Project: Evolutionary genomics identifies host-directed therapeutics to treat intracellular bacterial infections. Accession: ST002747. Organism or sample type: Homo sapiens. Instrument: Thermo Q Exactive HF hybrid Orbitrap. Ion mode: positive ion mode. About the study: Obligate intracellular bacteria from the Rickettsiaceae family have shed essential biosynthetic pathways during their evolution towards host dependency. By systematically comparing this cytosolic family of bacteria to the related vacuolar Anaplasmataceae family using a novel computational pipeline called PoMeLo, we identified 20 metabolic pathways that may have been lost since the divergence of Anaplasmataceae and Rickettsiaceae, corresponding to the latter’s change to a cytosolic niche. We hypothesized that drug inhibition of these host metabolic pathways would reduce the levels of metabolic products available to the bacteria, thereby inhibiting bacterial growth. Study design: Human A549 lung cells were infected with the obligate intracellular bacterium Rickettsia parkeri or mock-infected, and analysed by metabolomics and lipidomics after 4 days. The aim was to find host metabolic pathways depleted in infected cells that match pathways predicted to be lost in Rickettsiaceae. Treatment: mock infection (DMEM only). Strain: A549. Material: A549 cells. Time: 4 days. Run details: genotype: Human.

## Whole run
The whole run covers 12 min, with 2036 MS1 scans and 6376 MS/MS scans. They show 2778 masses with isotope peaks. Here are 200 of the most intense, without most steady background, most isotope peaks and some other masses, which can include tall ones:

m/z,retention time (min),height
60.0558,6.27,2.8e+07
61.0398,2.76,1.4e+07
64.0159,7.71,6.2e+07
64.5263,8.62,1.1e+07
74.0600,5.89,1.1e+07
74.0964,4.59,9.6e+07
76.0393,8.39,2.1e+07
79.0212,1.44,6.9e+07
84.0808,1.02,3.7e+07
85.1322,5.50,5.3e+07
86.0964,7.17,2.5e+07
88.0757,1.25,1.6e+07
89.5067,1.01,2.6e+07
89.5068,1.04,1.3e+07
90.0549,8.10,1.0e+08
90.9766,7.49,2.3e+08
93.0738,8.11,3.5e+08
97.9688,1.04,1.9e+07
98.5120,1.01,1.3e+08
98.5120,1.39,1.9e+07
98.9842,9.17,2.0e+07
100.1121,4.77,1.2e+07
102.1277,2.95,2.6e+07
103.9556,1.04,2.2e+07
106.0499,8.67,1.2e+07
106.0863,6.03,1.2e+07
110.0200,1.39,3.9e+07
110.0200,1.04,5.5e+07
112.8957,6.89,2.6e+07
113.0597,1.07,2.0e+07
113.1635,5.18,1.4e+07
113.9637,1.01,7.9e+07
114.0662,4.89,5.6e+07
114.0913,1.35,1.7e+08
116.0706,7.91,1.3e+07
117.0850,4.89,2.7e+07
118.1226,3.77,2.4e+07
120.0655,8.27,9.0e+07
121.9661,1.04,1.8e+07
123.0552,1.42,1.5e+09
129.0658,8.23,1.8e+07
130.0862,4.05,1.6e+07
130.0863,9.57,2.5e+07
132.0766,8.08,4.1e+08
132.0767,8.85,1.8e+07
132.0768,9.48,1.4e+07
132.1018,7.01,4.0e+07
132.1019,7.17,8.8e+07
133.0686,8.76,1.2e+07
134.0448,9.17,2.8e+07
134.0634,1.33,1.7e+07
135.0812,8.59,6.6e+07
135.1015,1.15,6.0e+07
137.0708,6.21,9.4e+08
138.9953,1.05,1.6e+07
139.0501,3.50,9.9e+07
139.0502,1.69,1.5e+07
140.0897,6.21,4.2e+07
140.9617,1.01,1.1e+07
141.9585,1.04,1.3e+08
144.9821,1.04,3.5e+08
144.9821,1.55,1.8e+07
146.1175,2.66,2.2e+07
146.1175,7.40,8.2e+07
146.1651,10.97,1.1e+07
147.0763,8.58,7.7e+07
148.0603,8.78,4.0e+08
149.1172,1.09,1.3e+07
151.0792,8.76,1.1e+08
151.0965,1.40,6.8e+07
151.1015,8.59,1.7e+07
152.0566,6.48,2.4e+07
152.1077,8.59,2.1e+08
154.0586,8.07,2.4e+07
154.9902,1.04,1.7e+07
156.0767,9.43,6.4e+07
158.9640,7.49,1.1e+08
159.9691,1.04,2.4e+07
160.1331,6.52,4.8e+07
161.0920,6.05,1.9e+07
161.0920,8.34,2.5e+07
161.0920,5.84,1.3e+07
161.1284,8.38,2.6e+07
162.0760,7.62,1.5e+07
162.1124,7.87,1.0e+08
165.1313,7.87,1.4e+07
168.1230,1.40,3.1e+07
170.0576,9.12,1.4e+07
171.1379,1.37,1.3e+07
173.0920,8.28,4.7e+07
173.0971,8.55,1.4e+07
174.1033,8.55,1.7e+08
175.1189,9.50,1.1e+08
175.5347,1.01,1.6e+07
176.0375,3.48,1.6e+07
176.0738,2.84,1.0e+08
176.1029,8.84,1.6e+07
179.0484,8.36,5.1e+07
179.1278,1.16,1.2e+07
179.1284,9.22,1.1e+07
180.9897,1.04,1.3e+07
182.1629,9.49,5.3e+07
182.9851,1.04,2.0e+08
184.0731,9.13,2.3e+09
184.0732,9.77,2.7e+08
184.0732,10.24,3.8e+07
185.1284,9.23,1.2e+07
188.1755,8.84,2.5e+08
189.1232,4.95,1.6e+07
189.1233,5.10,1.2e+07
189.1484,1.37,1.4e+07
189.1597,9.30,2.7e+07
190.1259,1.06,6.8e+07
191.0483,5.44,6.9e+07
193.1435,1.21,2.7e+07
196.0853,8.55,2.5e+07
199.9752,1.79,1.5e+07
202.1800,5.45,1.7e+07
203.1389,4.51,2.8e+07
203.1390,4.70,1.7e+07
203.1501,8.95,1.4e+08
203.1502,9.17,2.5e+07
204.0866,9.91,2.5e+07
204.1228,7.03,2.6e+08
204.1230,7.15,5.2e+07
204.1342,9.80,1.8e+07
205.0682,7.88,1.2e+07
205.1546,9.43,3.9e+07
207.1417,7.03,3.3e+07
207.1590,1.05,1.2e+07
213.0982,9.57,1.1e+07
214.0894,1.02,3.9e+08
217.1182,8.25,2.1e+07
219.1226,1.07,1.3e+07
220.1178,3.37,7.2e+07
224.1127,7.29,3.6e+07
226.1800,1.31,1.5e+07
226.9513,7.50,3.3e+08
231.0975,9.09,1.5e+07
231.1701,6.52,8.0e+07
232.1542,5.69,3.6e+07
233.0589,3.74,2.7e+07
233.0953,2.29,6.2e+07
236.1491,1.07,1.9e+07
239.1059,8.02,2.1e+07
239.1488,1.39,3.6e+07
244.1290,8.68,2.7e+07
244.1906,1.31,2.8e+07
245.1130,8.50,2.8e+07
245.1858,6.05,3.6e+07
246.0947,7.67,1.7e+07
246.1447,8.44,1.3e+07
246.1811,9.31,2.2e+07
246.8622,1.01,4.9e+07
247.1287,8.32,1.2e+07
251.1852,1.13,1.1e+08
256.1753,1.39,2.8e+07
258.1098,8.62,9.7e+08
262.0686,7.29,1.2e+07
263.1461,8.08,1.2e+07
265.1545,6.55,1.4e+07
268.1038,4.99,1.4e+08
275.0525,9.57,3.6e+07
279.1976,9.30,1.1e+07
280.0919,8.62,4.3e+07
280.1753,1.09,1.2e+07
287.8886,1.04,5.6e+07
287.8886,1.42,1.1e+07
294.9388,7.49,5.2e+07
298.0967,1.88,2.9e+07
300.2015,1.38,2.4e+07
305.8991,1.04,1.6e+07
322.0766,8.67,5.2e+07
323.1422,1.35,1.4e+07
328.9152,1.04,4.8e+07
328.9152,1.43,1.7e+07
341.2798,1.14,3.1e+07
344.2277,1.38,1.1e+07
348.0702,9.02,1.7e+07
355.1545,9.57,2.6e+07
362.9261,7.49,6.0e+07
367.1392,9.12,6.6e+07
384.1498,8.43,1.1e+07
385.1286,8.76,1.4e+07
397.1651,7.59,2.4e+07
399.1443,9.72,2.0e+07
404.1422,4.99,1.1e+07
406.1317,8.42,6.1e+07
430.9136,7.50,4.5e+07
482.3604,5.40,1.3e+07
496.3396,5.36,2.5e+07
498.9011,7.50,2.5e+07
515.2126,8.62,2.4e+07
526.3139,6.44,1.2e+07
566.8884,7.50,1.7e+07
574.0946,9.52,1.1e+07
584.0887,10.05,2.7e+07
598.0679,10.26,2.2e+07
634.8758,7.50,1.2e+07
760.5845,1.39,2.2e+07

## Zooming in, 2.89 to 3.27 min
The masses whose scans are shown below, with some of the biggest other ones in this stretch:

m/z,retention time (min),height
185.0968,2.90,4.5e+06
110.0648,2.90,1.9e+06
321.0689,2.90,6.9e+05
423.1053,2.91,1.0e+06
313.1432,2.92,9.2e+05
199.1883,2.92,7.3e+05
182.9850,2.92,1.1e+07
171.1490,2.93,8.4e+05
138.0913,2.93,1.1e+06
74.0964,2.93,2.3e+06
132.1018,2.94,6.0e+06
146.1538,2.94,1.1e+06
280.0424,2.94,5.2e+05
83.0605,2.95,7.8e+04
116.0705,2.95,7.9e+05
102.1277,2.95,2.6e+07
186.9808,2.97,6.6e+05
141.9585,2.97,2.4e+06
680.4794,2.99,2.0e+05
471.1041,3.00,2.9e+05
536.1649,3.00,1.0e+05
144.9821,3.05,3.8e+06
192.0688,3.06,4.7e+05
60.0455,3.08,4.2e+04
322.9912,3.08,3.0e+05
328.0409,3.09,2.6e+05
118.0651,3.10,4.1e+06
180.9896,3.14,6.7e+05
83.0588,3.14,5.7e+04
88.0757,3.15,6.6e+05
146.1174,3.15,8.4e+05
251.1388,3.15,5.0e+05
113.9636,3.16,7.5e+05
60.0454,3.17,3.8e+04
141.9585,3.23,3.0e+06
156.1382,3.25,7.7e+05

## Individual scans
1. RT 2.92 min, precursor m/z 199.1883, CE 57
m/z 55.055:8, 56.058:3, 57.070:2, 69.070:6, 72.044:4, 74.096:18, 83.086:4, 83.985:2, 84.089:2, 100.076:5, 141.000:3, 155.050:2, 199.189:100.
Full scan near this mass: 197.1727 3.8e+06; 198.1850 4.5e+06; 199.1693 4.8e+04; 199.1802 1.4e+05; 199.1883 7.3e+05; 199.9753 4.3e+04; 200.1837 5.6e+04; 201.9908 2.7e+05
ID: Tentatively Azacyclotridecan-2-one, O=C1CCCCCCCCCCCN1 (C12H23NO, [M+H]+). What was isolated is the M+1 isotope of that ion.

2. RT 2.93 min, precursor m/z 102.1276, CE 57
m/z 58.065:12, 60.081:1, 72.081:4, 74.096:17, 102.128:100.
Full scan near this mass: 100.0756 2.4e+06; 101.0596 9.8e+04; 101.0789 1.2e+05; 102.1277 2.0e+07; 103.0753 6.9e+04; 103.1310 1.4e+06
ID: Neutral losses: C2H4 to 74.096. Fragment formulas: 74.096 C4H12N+, 58.065 C3H8N+. [M+H]+ of C6H15N, probably Triethylamine, CCN(CC)CC. Class: Organonitrogen compounds.
Candidates for C6H15N [M+H]+, with the chance of each:
  Triethylamine, CCN(CC)CC, p=77%
  not listed, p=23%

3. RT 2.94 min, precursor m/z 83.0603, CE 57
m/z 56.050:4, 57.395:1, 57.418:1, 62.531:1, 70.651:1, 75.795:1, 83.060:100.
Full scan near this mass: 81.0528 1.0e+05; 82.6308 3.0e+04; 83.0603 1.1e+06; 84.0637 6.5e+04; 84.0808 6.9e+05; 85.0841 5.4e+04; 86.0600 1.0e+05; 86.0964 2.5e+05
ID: Neutral losses: HCN to 56.050. Ion formula C4H7N2+; adduct and structure open. A better scan would help confirm this.

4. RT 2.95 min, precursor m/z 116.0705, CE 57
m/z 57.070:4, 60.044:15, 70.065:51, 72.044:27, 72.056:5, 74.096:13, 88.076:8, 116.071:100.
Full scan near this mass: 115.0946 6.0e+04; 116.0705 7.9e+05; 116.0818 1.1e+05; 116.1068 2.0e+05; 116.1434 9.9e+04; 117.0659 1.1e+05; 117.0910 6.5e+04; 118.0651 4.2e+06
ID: Neutral losses: CO to 88.076, CH2O2 to 70.065. Ion formula C5H10NO2+; adduct and structure open. Class: Carboxylic acids and derivatives. A better scan would help confirm this.

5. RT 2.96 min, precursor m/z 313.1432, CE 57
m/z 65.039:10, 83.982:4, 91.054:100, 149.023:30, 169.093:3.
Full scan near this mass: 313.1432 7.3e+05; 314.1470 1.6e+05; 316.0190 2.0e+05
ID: Fragments: 149.023 C8H5O3+, 91.054 C7H7+, 65.039 C5H5+. [M+H]+ of C19H20O4; probably Benzyl butyl phthalate, CCCCOC(=O)c1ccccc1C(=O)OCc1ccccc1 or a near isomer. Class: Benzene and substituted derivatives.

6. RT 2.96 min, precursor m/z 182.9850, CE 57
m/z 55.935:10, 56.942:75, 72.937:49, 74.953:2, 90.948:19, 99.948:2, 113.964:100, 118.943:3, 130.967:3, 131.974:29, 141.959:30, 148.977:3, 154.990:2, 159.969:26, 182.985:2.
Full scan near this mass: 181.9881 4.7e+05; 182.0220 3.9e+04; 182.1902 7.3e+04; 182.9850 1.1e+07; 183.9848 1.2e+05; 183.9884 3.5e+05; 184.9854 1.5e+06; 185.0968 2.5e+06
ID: Reads as inorganic or metal-containing ion.

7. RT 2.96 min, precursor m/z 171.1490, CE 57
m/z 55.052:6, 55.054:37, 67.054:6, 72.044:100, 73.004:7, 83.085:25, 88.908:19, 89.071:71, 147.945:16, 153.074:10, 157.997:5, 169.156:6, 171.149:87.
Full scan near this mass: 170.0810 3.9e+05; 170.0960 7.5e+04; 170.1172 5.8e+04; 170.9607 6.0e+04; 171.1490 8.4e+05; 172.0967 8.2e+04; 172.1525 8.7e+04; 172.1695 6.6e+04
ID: Peaks explained: 89.071 C3H9N2O+, 83.085 C6H11+, 72.044 C3H6NO+, 67.054 C5H7+, 55.054 C4H7+. Tentatively 3-Cyclohexyl-1,1-dimethylurea, CN(C)C(=O)NC1CCCCC1 (C9H18N2O, [M+H]+).
Candidates for C9H18N2O [M+H]+, with the chance of each:
  3-Cyclohexyl-1,1-dimethylurea, CN(C)C(=O)NC1CCCCC1, p=69%
  not listed, p=31%

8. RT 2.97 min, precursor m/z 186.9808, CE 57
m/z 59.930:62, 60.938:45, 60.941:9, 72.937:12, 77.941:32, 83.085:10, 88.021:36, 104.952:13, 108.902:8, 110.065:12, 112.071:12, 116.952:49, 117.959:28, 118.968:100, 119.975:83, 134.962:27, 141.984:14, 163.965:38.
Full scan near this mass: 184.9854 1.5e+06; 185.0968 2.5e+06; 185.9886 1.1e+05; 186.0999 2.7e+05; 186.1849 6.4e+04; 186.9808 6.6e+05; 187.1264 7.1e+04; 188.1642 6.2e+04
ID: Reads as inorganic or metal-containing ion.

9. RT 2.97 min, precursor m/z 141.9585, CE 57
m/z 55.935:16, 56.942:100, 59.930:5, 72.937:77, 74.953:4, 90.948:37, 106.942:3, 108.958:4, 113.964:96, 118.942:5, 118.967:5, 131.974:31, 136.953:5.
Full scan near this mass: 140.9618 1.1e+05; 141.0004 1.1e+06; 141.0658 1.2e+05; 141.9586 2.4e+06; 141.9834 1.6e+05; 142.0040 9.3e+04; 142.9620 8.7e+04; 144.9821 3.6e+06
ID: Reads as inorganic or metal-containing ion.

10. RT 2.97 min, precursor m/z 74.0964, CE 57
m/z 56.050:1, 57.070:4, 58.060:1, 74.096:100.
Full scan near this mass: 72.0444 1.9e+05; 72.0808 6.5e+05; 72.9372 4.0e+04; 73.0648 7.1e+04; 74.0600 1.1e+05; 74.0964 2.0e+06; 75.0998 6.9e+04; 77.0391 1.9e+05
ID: Neutral losses: NH3 to 57.070. Ion formula C4H12N+; adduct and structure open. Class: Organonitrogen compounds. A better scan would help confirm this.

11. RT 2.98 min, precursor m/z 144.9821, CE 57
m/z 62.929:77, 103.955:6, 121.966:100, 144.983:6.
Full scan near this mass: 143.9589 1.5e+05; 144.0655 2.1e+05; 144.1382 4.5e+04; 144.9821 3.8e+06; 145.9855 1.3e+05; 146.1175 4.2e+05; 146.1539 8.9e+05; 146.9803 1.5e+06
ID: Reads as inorganic or metal-containing ion.

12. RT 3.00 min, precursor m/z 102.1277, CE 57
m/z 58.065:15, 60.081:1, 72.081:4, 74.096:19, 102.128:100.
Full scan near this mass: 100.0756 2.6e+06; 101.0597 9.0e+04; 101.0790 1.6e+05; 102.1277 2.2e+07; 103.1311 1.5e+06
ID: Neutral losses: C2H4 to 74.096. Assigned ions: 74.096 C4H12N+, 58.065 C3H8N+. [M+H]+ of C6H15N, probably Triethylamine, CCN(CC)CC. Class: Organonitrogen compounds.
Candidates for C6H15N [M+H]+, with the chance of each:
  Triethylamine, CCN(CC)CC, p=77%
  not listed, p=23%

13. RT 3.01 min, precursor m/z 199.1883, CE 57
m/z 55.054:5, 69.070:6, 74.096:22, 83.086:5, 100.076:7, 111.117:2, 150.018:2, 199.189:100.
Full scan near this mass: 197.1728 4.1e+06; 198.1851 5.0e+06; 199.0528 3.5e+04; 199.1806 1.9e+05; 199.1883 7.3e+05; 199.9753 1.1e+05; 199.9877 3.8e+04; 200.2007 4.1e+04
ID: Tentatively Azacyclotridecan-2-one, O=C1CCCCCCCCCCCN1 (C12H23NO, [M+H]+). What was isolated is the M+1 isotope of that ion.

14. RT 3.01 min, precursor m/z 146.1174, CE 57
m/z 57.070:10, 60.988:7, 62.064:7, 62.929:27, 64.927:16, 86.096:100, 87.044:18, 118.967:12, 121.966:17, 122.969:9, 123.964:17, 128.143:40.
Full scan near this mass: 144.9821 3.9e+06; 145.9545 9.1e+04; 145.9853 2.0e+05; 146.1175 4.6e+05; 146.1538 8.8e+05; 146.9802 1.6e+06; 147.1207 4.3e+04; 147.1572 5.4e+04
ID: Neutral losses: C2H4O2 to 86.096. Fragments: 87.044 C4H7O2+, 86.096 C5H12N+. Ion formula C7H16NO2+; adduct and structure open. The spectrum may be mixed.

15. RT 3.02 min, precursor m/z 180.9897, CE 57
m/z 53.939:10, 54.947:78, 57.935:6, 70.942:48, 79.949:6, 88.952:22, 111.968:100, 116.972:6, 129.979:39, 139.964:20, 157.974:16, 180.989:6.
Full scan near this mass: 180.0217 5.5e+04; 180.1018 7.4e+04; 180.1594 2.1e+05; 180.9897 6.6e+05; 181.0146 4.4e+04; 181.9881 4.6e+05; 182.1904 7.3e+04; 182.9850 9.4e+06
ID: Reads as inorganic or metal-containing ion.

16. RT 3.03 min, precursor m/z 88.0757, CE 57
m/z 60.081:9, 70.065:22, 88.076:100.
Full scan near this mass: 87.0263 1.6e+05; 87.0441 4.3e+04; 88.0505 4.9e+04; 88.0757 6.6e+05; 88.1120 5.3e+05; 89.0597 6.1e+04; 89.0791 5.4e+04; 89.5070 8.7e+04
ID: Neutral losses: H2O to 70.065, CO to 60.081. Fragment formulas: 70.065 C4H8N+, 60.081 C3H10N+. Likely formula C4H9NO ([M+H]+, ion C4H10NO+).

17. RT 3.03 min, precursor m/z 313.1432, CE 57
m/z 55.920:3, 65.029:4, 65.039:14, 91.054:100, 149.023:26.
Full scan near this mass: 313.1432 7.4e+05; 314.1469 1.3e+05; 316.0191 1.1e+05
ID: Peaks explained: 149.023 C8H5O3+, 91.054 C7H7+. [M+H]+ of C19H20O4; probably Benzyl butyl phthalate, CCCCOC(=O)c1ccccc1C(=O)OCc1ccccc1 or a near isomer. Class: Benzene and substituted derivatives.

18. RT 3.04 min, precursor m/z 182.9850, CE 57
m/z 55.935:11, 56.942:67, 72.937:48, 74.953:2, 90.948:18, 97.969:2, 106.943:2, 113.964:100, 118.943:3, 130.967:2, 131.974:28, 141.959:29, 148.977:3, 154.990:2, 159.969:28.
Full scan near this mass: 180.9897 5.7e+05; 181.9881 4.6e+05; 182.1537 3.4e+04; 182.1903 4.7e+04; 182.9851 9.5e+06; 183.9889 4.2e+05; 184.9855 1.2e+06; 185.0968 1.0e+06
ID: Reads as inorganic or metal-containing ion.

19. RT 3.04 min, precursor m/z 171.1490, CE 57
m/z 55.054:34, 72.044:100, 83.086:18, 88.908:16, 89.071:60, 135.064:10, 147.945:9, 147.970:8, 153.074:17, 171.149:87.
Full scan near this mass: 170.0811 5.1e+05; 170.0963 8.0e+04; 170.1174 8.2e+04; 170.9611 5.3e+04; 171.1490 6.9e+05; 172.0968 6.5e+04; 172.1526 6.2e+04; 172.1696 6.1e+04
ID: Assigned product ions: 89.071 C3H9N2O+, 83.086 C6H11+, 72.044 C3H6NO+, 55.054 C4H7+. [M+H]+ of C9H18N2O, probably 3-Cyclohexyl-1,1-dimethylurea, CN(C)C(=O)NC1CCCCC1.
Candidates for C9H18N2O [M+H]+, with the chance of each:
  3-Cyclohexyl-1,1-dimethylurea, CN(C)C(=O)NC1CCCCC1, p=71%
  not listed, p=29%

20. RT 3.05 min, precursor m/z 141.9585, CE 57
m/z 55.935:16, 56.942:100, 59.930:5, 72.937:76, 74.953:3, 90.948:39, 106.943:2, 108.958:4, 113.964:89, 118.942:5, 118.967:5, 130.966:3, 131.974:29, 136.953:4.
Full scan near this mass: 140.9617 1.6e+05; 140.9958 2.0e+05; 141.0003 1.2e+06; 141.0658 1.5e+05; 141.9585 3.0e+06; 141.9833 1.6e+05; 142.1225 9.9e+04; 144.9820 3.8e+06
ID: Reads as inorganic or metal-containing ion.

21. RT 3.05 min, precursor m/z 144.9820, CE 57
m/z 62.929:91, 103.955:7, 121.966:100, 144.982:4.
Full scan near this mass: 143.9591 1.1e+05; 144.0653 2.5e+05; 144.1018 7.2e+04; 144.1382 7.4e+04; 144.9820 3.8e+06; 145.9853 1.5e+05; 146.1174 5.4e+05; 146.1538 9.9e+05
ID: Reads as inorganic or metal-containing ion.

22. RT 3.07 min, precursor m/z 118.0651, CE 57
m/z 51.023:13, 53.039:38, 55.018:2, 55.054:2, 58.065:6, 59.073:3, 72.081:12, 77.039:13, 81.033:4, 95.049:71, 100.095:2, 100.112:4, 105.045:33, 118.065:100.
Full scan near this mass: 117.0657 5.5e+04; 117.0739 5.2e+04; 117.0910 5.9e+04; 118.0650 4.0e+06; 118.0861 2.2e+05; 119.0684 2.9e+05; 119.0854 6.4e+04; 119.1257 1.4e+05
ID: Fragment formulas: 77.039 C6H5+, 53.039 C4H5+, 51.023 C4H3+. Ion formula C8H8N+; adduct and structure open.

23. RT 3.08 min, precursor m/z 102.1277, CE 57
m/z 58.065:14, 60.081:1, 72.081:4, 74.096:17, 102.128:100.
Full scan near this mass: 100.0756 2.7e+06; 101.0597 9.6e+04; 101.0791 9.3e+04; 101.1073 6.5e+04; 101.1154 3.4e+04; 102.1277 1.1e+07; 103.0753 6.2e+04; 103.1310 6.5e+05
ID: Neutral losses: C2H4 to 74.096. Fragment formulas: 74.096 C4H12N+, 72.081 C4H10N+, 60.081 C3H10N+, 58.065 C3H8N+. [M+H]+ of C6H15N, probably Triethylamine, CCN(CC)CC. Class: Organonitrogen compounds.
Candidates for C6H15N [M+H]+, with the chance of each:
  Triethylamine, CCN(CC)CC, p=77%
  not listed, p=23%

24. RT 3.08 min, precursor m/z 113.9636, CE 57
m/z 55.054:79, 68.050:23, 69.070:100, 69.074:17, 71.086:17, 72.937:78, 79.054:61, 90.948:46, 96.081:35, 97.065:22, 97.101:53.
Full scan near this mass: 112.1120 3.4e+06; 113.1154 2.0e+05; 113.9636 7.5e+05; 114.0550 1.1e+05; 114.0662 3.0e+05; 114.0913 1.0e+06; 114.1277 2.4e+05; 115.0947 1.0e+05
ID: Reads as iron adduct ion (FeC2H4NO+). A better scan would help confirm this. The spectrum may be mixed.

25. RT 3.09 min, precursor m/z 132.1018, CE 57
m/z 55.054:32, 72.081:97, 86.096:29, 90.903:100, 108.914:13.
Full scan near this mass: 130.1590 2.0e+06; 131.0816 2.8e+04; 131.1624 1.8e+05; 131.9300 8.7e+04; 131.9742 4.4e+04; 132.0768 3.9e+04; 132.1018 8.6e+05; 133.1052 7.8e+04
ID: Neutral losses: CH2O2 to 86.096, C2H4O2 to 72.081. Assigned product ions: 86.096 C5H12N+, 72.081 C4H10N+, 55.054 C4H7+. Likely formula C6H13NO2 ([M+H]+, ion C6H14NO2+).
Candidates for C6H13NO2 [M+H]+, with the chance of each:
  3-Aminocaproic acid, CCCC(N)CC(=O)O, p=33%
  methyl (2S)-2-aminopentanoate, CCCC(N)C(=O)OC, p=4%
  not listed, p=63%

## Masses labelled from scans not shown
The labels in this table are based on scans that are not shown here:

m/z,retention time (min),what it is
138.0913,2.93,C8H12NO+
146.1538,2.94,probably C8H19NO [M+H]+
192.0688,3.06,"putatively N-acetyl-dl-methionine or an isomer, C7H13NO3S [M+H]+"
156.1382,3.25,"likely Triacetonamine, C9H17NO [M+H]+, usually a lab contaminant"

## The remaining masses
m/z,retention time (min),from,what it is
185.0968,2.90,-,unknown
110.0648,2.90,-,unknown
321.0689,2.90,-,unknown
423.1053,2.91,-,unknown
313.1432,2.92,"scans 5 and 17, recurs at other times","likely Benzyl butyl phthalate or an isomer, C19H20O4 [M+H]+, usually a lab contaminant (perhaps background, or a peak's tail)"
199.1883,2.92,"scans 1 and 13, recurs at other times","perhaps an isotope peak of C12H24NO+ (perhaps background, or a peak's tail)"
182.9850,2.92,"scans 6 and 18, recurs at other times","probably an inorganic or metal-containing ion (perhaps background, or a peak's tail)"
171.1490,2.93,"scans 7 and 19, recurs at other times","likely 3-Cyclohexyl-1,1-dimethylurea, C9H18N2O [M+H]+ (perhaps background, or a peak's tail)"
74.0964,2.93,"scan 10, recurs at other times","probably C4H12N+ (perhaps background, or a peak's tail)"
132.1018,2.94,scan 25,probably C6H13NO2 [M+H]+
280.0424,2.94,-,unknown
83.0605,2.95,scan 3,probably C4H7N2+
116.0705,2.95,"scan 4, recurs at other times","probably C5H10NO2+ (perhaps background, or a peak's tail)"
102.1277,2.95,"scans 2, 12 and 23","likely Triethylamine, C6H15N [M+H]+, usually a lab contaminant"
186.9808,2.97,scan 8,probably an inorganic or metal-containing ion
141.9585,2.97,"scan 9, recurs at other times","probably an inorganic or metal-containing ion (perhaps background, or a peak's tail)"
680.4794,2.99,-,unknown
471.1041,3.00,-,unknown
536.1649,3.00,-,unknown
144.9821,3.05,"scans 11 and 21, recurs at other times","probably an inorganic or metal-containing ion (perhaps background, or a peak's tail)"
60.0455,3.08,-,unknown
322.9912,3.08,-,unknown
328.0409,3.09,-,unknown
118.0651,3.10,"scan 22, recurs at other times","probably C8H8N+ (perhaps background, or a peak's tail)"
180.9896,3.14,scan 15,probably an inorganic or metal-containing ion
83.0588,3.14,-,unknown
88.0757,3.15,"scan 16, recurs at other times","probably C4H9NO [M+H]+ (perhaps background, or a peak's tail)"
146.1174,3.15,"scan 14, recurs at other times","probably C7H16NO2+ (the spectrum may be mixed) (perhaps background, or a peak's tail)"
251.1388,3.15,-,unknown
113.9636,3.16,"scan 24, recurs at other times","probably an iron adduct ion (perhaps background, or a peak's tail)"
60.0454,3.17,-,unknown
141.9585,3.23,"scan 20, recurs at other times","probably an inorganic or metal-containing ion (perhaps background, or a peak's tail)"